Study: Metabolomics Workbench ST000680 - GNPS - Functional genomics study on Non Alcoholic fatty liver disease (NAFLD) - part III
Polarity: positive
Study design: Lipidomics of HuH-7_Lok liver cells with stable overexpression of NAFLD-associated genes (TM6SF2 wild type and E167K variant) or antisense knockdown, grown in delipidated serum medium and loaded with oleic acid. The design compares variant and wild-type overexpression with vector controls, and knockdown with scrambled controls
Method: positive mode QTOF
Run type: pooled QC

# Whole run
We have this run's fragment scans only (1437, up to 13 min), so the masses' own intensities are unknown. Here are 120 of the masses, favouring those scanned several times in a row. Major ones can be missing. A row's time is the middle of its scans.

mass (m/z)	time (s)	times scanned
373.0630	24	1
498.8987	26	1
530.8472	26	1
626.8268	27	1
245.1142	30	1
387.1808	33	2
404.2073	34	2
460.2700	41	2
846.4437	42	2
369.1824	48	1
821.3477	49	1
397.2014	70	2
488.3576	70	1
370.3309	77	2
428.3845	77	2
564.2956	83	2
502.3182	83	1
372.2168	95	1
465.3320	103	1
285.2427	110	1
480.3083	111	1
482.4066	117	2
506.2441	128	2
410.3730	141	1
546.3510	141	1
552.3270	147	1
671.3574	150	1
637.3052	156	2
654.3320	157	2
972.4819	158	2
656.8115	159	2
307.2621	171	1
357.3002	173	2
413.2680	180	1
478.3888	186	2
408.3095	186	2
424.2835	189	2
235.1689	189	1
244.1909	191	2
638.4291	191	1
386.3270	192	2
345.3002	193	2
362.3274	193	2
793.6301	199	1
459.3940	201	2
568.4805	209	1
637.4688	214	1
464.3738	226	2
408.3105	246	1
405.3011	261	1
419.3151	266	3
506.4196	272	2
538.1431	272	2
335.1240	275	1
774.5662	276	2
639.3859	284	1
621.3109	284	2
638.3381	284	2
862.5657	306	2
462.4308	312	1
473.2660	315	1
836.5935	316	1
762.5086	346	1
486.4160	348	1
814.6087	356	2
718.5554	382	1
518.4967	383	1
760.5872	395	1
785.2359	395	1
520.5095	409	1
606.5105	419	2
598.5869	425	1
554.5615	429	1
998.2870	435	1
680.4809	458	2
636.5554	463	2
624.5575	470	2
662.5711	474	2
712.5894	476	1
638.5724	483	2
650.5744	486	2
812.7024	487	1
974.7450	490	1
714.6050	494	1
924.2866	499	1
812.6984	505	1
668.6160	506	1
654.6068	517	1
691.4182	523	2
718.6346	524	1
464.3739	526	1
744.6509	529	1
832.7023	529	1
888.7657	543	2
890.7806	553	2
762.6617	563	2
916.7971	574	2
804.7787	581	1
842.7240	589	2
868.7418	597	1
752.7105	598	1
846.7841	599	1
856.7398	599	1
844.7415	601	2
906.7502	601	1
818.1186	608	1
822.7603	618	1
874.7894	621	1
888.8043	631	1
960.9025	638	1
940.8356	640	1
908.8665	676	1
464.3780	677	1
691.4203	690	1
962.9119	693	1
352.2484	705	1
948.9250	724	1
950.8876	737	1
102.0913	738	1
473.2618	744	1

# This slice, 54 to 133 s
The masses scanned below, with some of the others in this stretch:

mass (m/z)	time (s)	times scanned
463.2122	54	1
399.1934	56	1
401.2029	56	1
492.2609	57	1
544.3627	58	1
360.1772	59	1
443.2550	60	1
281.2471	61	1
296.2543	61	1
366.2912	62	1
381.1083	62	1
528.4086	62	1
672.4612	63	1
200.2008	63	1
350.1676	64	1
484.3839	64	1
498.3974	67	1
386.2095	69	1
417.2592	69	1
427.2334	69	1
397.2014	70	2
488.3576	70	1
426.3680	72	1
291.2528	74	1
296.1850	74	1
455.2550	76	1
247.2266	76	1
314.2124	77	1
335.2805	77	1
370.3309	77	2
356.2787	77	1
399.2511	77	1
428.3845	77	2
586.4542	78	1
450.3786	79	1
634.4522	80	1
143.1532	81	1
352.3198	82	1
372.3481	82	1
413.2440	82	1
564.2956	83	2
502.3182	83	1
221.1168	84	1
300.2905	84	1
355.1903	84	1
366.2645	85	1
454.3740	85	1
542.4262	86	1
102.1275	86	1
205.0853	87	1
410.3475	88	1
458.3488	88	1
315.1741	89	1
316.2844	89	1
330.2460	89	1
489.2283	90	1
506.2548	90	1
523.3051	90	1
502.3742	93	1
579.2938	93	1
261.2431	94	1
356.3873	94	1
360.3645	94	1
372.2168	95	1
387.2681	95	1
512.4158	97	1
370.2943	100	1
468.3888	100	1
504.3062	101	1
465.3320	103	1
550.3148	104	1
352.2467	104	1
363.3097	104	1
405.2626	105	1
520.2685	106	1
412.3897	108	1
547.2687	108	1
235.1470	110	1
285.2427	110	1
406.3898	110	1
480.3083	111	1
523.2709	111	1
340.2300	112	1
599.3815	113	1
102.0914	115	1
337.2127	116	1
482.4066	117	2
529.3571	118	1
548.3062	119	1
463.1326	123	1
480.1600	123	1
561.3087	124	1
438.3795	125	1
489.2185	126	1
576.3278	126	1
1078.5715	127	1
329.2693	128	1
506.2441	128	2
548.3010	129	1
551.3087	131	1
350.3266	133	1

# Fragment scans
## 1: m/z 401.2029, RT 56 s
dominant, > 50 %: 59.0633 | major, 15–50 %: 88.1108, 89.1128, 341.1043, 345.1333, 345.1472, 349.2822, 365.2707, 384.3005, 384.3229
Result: No formula scored well. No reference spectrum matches.

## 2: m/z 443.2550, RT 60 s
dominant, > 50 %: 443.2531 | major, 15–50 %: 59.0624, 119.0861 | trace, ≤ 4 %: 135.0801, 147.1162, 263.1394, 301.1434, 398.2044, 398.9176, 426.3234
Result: Low-mass fragments fit 147.1162 C11H15+, 119.0861 C9H11+. No formula scored well. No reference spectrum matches.

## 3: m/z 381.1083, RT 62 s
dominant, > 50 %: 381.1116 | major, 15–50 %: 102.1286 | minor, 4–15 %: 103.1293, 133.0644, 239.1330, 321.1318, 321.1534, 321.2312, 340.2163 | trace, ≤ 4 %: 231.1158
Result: Low-mass fragments fit 102.1286 C6H16N+. No formula scored well. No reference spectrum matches.

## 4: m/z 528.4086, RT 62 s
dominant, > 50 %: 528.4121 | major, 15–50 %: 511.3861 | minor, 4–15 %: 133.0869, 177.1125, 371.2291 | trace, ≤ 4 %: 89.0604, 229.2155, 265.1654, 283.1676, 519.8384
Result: Tentatively CCCCCCCCCCOCCOCCOCCOCCOCCOCCOCCOCCO or a related isomer (C26H54O9, [M+NH4]+). Estimated probability 0.55. Likely class: Organooxygen compounds.
Fragment ions: 89.0604 = C4H9O2+; 133.0869 = C6H13O3+; 177.1125 = C8H17O4+; 229.2155 = C14H29O2+; 265.1654 = C12H25O6+; 371.2291 = C16H35O9+; 511.3861 = C26H55O9+ (NH3 lost); 528.4121 = C26H58NO9+ (precursor)

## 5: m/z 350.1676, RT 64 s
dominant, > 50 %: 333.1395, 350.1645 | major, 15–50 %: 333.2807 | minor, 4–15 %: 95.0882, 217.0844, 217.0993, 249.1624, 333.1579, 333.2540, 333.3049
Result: Precursor loses NH3 to 333.1395. No formula scored well. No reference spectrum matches.

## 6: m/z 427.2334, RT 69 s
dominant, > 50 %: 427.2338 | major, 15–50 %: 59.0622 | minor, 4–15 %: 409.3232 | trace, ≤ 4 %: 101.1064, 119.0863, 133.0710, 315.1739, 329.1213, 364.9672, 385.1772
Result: Low-mass fragments fit 119.0863 C9H11+, 101.1064 C5H13N2+. No formula scored well. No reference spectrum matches.

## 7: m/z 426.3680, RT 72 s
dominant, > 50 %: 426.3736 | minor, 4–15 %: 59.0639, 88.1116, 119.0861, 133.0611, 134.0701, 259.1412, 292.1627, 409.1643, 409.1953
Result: Low-mass fragments fit 119.0861 C9H11+, 88.1116 C5H14N+. No formula scored well. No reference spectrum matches.

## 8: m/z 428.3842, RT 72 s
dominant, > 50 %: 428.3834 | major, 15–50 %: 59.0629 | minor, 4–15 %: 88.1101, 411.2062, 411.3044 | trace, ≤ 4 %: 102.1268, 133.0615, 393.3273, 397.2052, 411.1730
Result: Low-mass fragments fit 102.1268 C6H16N+. No formula scored well. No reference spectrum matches.

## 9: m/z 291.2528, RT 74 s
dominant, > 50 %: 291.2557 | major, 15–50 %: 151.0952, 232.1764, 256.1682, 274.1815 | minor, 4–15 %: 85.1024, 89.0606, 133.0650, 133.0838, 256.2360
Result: Low-mass fragments fit 89.0606 C4H9O2+. Possible markers: 89.0606 (polyethylene glycol unit). No formula scored well. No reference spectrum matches.

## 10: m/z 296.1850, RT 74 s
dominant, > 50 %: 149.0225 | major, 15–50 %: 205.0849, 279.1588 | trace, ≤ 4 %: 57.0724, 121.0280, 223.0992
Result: [M+NH4]+ of C16H22O4; probably Dibutyl phthalate, CCCCOC(=O)c1ccccc1C(=O)OCCCC or a near isomer. Estimated probability 0.90. Likely class: Benzene and substituted derivatives.
Fragment ions: 149.0225 = C8H5O3+; 279.1588 = C16H23O4+ (NH3 lost)
Ranked candidates for C16H22O4 [M+NH4]+: Dibutyl phthalate, CCCCOC(=O)c1ccccc1C(=O)OCCCC, p=45%; Diisobutyl phthalate, CC(C)COC(=O)c1ccccc1C(=O)OCC(C)C, p=3%; other, p=52%

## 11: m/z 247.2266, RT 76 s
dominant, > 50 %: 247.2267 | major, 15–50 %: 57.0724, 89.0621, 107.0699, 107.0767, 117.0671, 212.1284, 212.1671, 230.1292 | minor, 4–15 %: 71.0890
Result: Tentative composition C14H31O3+. A better scan would help confirm this.

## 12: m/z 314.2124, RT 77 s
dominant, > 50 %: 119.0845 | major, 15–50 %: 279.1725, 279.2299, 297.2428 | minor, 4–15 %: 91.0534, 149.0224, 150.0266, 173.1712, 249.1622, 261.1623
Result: Tentative formulas, best first: C20H28NO2+ 0.76. Top candidate: [M+H]+ of C20H27NO2. Under C20H28NO2+: fragments: 279.1725 C20H23O+, 261.1623 C20H21+, 249.1622 C19H21+, 119.0845 C9H11+, 91.0534 C7H7+. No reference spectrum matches.

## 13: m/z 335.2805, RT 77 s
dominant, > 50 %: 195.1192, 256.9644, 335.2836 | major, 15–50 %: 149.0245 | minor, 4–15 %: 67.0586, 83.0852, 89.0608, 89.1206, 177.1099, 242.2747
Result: Ion formula C18H39O5+; adduct and structure open. A better scan would help confirm this.

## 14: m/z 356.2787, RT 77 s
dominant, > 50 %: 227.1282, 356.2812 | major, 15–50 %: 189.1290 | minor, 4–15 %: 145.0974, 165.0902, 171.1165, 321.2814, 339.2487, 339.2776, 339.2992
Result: Tentative composition C20H38NO4+. Estimated probability 0.84.
Fragment ions: 165.0902 = C10H13O2+; 171.1165 = C13H15+; 227.1282 = C12H19O4+; 356.2812 = C20H38NO4+ (precursor)

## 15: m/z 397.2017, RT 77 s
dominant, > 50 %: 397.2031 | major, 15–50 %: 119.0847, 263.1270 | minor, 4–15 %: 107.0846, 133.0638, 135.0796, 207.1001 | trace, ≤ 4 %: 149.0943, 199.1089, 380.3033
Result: Tentative composition C24H29O5+. Estimated probability 0.58.
Fragment ions: 107.0846 = C8H11+; 119.0847 = C9H11+; 133.0638 = C9H9O+; 135.0796 = C9H11O+; 263.1270 = C15H19O4+; 397.2031 = C24H29O5+ (precursor)
Ranked candidates for C24H30O6 [M+H-H2O]+: Dimethyldibenzylidene sorbitol, Cc1ccc(C2OC3COC(c4ccc(C)c(C)c4)OC3C(C(O)CO)O2)cc1C, p=10%; Cc1cc(C)cc(C2OC3COC(c4cc(C)cc(C)c4)OC3C(C(O)CO)O2)c1, p=3%; other, p=87%

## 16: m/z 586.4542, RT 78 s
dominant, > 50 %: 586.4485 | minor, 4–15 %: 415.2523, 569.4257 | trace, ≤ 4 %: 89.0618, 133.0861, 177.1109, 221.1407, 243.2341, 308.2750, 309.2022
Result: Likely formula C29H60O10 ([M+NH4]+, ion C29H64NO10+). Estimated probability 0.88. Likely class: Organooxygen compounds. A better scan would help confirm this.
Fragment ions: 133.0861 = C6H13O3+; 415.2523 = C18H39O10+; 569.4257 = C29H61O10+ (NH3 lost); 586.4485 = C29H64NO10+ (precursor)
Ranked candidates for C29H60O10 [M+NH4]+: CCCCCCCCCCCOCCOCCOCCOCCOCCOCCOCCOCCOCCO, p=48%; other, p=52%

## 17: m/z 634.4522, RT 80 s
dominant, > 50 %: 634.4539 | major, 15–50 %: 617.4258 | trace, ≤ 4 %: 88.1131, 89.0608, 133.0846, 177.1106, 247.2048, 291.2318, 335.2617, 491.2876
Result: Tentatively Nonoxynol-9, CCCCCCCCCc1ccc(OCCOCCOCCOCCOCCOCCOCCOCCOCCO)cc1 (C33H60O10, [M+NH4]+). Estimated probability 0.65. Likely class: Phenol ethers.
Fragment ions: 89.0608 = C4H9O2+; 247.2048 = C17H27O+; 291.2318 = C19H31O2+; 491.2876 = C24H43O10+; 617.4258 = C33H61O10+ (NH3 lost); 634.4539 = C33H64NO10+ (precursor)
Ranked candidates for C33H60O10 [M+NH4]+: Nonoxynol-9, CCCCCCCCCc1ccc(OCCOCCOCCOCCOCCOCCOCCOCCOCCO)cc1, p=65%; CCC(C)CCC(CC)c1ccc(OCCOCCOCCOCCOCCOCCOCCOCCOCCO)cc1, p=7%; CCC(C)CC(C)(CC)c1ccc(OCCOCCOCCOCCOCCOCCOCCOCCOCCO)cc1, p=6%; CCCCCCC(C)(C)c1ccc(OCCOCCOCCOCCOCCOCCOCCOCCOCCO)cc1, p=4%; other, p=18%

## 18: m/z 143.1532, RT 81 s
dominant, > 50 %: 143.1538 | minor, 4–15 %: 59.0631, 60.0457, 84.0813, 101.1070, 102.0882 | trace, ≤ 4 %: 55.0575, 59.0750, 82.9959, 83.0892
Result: Likely formula C8H18N2 ([M+H]+, ion C8H19N2+).

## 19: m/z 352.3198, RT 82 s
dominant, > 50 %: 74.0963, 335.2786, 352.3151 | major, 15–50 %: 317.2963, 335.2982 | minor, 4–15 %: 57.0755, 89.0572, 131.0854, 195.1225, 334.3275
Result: Low-mass fragments fit 131.0854 C10H11+, 74.0963 C4H12N+. No formula scored well. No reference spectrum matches.

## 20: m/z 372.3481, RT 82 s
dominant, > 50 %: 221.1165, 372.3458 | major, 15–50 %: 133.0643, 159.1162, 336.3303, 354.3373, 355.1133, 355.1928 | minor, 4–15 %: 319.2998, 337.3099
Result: Tentative composition C22H46NO3+. A better scan would help confirm this.

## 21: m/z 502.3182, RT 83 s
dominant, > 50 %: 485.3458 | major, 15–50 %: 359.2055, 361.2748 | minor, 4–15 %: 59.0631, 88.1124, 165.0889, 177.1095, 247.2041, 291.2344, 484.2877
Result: Low-mass fragments fit 88.1124 C5H14N+. No formula scored well. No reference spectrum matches.

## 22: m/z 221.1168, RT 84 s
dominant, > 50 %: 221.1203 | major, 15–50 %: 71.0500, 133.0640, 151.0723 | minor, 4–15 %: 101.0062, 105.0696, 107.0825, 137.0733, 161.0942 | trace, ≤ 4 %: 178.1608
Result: Precursor loses C2H4O2 to 161.0942. Low-mass fragments fit 105.0696 C8H9+, 71.0500 C4H7O+. No formula scored well. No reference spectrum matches.

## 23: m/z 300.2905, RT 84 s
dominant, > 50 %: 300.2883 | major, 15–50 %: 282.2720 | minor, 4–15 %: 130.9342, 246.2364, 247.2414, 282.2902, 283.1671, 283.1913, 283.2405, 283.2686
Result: Ion formula C18H38NO2+; adduct and structure open.

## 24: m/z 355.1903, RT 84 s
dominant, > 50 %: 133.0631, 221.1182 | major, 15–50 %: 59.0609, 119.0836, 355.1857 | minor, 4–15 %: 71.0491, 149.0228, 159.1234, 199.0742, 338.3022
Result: Tentative composition C22H27O4+. A better scan would help confirm this. Estimated probability 0.78.
Fragment ions: 71.0491 = C4H7O+; 149.0228 = C8H5O3+; 199.0742 = C13H11O2+; 221.1182 = C13H17O3+

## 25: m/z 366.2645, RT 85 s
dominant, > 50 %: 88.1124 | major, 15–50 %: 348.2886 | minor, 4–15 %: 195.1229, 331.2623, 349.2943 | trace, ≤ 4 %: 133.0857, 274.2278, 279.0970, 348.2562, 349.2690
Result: Low-mass fragments fit 88.1124 C5H14N+. Tentative formulas, best first: C21H36NO4+ 0.70. Top candidate: [M+H]+ of C21H35NO4. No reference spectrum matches.

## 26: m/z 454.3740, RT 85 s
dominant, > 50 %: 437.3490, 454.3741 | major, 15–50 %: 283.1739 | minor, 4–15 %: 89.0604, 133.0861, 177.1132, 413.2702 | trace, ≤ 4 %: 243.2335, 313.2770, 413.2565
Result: Tentatively CCCCCCCCCCCOCCOCCOCCOCCOCCOCCO or a related isomer (C23H48O7, [M+NH4]+). Estimated probability 0.50. Likely class: Organooxygen compounds.
Fragment ions: 89.0604 = C4H9O2+; 133.0861 = C6H13O3+; 177.1132 = C8H17O4+; 243.2335 = C15H31O2+; 283.1739 = C12H27O7+; 437.3490 = C23H49O7+ (NH3 lost); 454.3741 = C23H52NO7+ (precursor)
Ranked candidates for C23H48O7 [M+NH4]+: CCCCCCCCCCCOCCOCCOCCOCCOCCOCCO, p=39%; CCCCCCCCCC(C)OCCOCCOCCOCCOCCOCCO (in silico), p=3%; other, p=58%

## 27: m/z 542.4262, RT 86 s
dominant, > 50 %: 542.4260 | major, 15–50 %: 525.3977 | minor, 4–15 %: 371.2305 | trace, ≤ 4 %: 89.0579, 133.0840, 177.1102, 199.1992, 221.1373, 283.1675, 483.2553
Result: Likely formula C27H56O9 ([M+NH4]+, ion C27H60NO9+). A better scan would help confirm this. Estimated probability 0.78.
Fragment ions: 221.1373 = C10H21O5+; 525.3977 = C27H57O9+ (NH3 lost); 542.4260 = C27H60NO9+ (precursor)
Ranked candidates for C27H56O9 [M+NH4]+: CCCCCCCCCCCOCCOCCOCCOCCOCCOCCOCCOCCO, p=33%; other, p=67%

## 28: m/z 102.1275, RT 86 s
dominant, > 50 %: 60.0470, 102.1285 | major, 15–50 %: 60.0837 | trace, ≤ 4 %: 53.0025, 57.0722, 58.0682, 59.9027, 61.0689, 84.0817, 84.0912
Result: Tentative composition C6H16N+.

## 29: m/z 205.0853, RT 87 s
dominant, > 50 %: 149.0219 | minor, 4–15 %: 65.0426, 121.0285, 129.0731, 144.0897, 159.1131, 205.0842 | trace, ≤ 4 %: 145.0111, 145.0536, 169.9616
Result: Tentative composition C12H13O3+. Possibly formed in the source.

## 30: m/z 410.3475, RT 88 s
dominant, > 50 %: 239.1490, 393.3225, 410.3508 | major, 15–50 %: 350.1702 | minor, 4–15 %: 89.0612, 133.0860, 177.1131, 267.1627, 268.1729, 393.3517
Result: Tentatively 2-[2-[2-[2-(2-undecoxyethoxy)ethoxy]ethoxy]ethoxy]ethanol, CCCCCCCCCCCOCCOCCOCCOCCOCCO or a related isomer (C21H44O6, [M+NH4]+). Estimated probability 0.53. Likely class: Organooxygen compounds.
Fragment ions: 239.1490 = C10H23O6+; 393.3225 = C21H45O6+ (NH3 lost); 410.3508 = C21H48NO6+ (precursor)

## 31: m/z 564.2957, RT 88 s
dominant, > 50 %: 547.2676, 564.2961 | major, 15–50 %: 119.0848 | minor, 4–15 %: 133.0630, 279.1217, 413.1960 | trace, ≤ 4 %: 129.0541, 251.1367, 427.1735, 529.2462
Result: Tentative composition C33H42NO7+. Estimated probability 0.57.
Fragment ions: 119.0848 = C9H11+; 279.1217 = C15H19O5+; 413.1960 = C24H29O6+; 547.2676 = C33H39O7+ (NH3 lost); 564.2961 = C33H42NO7+ (precursor)

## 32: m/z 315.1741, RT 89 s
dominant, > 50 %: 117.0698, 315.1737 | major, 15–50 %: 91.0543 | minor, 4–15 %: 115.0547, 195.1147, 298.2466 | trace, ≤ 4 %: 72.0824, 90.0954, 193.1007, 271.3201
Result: Tentative composition C23H23O+. Estimated probability 0.78.
Fragment ions: 91.0543 = C7H7+; 115.0547 = C9H7+; 117.0698 = C9H9+; 315.1737 = C23H23O+ (precursor)

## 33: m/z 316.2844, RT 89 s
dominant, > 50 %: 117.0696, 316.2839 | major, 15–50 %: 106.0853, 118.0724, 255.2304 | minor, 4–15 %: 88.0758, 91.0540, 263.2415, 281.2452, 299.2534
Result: Ion formula C18H38NO3+; adduct and structure open. A better scan would help confirm this. Estimated probability 0.91.
Fragment ions: 88.0758 = C4H10NO+; 91.0540 = C7H7+; 106.0853 = C4H12NO2+; 117.0696 = C9H9+; 255.2304 = C16H31O2+ (C2H7NO lost); 316.2839 = C18H38NO3+ (precursor)
Ranked candidates: N,N-bis(2-hydroxyethyl)tetradecanamide, CCCCCCCCCCCCCC(=O)N(CCO)CCO as [M+H]+, p=32%; FA 18:1+1O, CCCCCCCCC1OC1CCCCCCCC(=O)O as [M+NH4]+, p=13%; 12-Oxooctadecanoic acid, CCCCCCC(=O)CCCCCCCCCCC(=O)O as [M+NH4]+, p=4%; 10-Oxooctadecanoic acid, CCCCCCCCC(=O)CCCCCCCCC(=O)O as [M+NH4]+, p=3%; other, p=48%

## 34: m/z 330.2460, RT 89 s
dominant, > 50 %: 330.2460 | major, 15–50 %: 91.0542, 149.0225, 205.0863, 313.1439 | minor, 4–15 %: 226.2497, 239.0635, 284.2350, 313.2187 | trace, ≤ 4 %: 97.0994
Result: Ion formula C18H36NO2S+; adduct and structure open.

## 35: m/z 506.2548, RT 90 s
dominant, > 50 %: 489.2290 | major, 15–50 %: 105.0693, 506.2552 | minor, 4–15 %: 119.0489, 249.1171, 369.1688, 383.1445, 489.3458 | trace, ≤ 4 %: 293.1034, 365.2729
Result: Tentative composition C30H36NO6+. Estimated probability 0.57.
Fragment ions: 105.0693 = C8H9+; 119.0489 = C8H7O+; 369.1688 = C22H25O5+; 489.2290 = C30H33O6+ (NH3 lost); 506.2552 = C30H36NO6+ (precursor)

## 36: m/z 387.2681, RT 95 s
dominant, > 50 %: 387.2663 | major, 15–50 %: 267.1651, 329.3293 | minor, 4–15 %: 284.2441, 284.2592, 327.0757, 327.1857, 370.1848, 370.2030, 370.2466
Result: No formula scored well. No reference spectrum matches.

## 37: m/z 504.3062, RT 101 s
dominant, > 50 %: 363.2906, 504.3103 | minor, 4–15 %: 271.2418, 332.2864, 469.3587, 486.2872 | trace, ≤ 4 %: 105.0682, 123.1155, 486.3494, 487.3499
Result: Tentative composition C25H47NO7P+. A better scan would help confirm this. Estimated probability 0.82.
Fragment ions: 271.2418 = C20H31+; 363.2906 = C23H39O3+; 504.3103 = C25H47NO7P+ (precursor)

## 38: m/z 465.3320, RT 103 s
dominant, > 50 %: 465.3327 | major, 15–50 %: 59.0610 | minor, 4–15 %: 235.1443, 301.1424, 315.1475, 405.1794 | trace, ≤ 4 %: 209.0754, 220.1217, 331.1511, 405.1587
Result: Low-mass fragments fit 59.0610 C2H7N2+. No formula scored well. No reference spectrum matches.

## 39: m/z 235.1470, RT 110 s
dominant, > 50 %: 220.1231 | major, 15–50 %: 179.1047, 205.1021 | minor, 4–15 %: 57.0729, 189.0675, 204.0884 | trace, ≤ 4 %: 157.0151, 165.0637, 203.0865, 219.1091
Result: Tentative composition C18H19+. Possibly formed in the source.

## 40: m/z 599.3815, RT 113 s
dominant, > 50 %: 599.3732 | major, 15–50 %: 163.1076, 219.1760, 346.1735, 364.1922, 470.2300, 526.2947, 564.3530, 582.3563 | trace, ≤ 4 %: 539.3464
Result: Precursor loses NH3 to 582.3563. Low-mass fragments fit 163.1076 C6H15N2O3+. No formula scored well. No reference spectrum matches.

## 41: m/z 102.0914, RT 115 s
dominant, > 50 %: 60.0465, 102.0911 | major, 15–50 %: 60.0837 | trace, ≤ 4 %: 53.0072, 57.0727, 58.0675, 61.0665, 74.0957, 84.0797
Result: Tentative composition C5H12NO+.

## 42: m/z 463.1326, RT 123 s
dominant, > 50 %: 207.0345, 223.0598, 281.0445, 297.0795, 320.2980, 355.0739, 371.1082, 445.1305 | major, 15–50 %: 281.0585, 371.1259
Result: Reads as siloxane background ion. A better scan would help confirm this. Estimated probability 0.93.

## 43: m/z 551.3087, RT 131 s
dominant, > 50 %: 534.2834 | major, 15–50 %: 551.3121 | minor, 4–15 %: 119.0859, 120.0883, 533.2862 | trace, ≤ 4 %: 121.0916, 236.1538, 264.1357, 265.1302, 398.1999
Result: Precursor loses NH3 to 534.2834. Low-mass fragments fit 119.0859 C9H11+. No formula scored well. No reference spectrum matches.

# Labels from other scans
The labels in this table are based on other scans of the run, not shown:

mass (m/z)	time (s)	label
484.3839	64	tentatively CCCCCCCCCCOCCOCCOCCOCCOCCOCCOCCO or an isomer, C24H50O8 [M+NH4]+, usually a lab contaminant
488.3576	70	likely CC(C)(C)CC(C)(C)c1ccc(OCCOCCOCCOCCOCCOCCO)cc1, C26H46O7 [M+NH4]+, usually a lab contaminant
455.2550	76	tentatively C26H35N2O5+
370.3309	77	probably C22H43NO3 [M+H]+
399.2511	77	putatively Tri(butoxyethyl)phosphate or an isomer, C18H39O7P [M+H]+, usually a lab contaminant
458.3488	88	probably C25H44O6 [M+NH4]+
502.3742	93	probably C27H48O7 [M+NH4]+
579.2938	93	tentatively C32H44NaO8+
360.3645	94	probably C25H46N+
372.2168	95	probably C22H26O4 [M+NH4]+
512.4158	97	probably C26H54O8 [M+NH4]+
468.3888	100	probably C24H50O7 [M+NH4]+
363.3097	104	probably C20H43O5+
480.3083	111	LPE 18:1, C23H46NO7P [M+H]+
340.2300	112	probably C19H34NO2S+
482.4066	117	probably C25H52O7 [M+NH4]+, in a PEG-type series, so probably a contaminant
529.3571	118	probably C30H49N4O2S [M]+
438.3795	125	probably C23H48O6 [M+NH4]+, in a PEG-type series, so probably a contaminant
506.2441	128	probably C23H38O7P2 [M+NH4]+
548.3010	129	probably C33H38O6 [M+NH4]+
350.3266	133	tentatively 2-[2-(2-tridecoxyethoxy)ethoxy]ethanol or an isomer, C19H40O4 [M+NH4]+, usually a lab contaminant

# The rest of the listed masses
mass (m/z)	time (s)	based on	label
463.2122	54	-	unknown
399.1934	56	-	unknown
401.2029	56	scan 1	unknown
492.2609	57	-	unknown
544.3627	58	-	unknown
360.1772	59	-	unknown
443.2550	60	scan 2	unknown
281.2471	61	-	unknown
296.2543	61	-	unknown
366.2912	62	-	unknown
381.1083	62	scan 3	unknown
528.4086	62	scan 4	tentatively CCCCCCCCCCOCCOCCOCCOCCOCCOCCOCCOCCO or an isomer, C26H54O9 [M+NH4]+, usually a lab contaminant
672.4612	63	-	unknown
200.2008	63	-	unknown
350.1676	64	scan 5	unknown
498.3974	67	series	probably an ethoxylated polymer, in a series 44.026 Da apart in neutral mass
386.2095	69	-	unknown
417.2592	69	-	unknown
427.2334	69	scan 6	unknown
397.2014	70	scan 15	tentatively C24H29O5+
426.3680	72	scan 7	unknown
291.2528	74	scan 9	unknown
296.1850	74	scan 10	likely Dibutyl phthalate or an isomer, C16H22O4 [M+NH4]+, usually a lab contaminant
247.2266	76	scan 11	tentatively C14H31O3+
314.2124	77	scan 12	unknown
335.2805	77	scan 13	probably C18H39O5+
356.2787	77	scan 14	tentatively C20H38NO4+
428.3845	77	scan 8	unknown
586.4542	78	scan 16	probably C29H60O10 [M+NH4]+, in a PEG-type series, so probably a contaminant
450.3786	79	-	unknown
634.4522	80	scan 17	tentatively Nonoxynol-9, C33H60O10 [M+NH4]+, usually a lab contaminant
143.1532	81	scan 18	probably C8H18N2 [M+H]+
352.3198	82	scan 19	unknown
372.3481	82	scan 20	tentatively C22H46NO3+
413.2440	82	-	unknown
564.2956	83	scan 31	tentatively C33H42NO7+
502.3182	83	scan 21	unknown
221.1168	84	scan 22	unknown
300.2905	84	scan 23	probably C18H38NO2+
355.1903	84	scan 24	tentatively C22H27O4+
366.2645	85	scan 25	unknown
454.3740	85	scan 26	tentatively CCCCCCCCCCCOCCOCCOCCOCCOCCOCCO or an isomer, C23H48O7 [M+NH4]+, usually a lab contaminant
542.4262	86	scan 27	probably C27H56O9 [M+NH4]+, in a PEG-type series, so probably a contaminant
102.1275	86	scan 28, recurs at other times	tentatively C6H16N+ (perhaps background, or a peak's tail)
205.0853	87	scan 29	tentatively C12H13O3+
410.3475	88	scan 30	tentatively 2-[2-[2-[2-(2-undecoxyethoxy)ethoxy]ethoxy]ethoxy]ethanol or an isomer, C21H44O6 [M+NH4]+, usually a lab contaminant
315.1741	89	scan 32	tentatively C23H23O+
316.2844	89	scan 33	probably C18H38NO3+
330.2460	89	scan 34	probably C18H36NO2S+
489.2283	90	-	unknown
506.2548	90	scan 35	tentatively C30H36NO6+
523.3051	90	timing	probably [M+K]+ of the molecule that gives 502.3742 (C27H48O7)
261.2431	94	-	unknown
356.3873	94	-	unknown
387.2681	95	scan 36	unknown
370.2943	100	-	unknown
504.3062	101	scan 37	tentatively C25H47NO7P+
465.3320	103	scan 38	unknown
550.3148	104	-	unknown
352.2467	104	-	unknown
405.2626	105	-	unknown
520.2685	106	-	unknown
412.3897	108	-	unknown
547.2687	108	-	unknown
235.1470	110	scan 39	tentatively C18H19+
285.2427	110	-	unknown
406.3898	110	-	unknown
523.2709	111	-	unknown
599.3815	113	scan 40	unknown
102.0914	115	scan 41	tentatively C5H12NO+
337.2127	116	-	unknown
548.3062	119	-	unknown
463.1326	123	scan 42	probably a siloxane background ion
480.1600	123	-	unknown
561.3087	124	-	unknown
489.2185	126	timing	probably [M+H]+ of the molecule that gives 506.2441 (C23H38O7P2)
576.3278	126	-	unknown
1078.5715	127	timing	probably [2M+NH4]+ of the molecule that gives 548.3010 (C33H38O6)
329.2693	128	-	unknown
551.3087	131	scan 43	unknown

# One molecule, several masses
- At 93 s, 2 masses probably come from one molecule, C27H48O7: 502.3742 [M+NH4]+ and 523.3051 [M+K]+.
- At 128 s, 2 masses probably come from one molecule, C23H38O7P2: 506.2441 [M+NH4]+ and 489.2185 [M+H]+.
- At 129 s, 2 masses probably come from one molecule, C33H38O6: 548.3010 [M+NH4]+ and 1078.5715 [2M+NH4]+.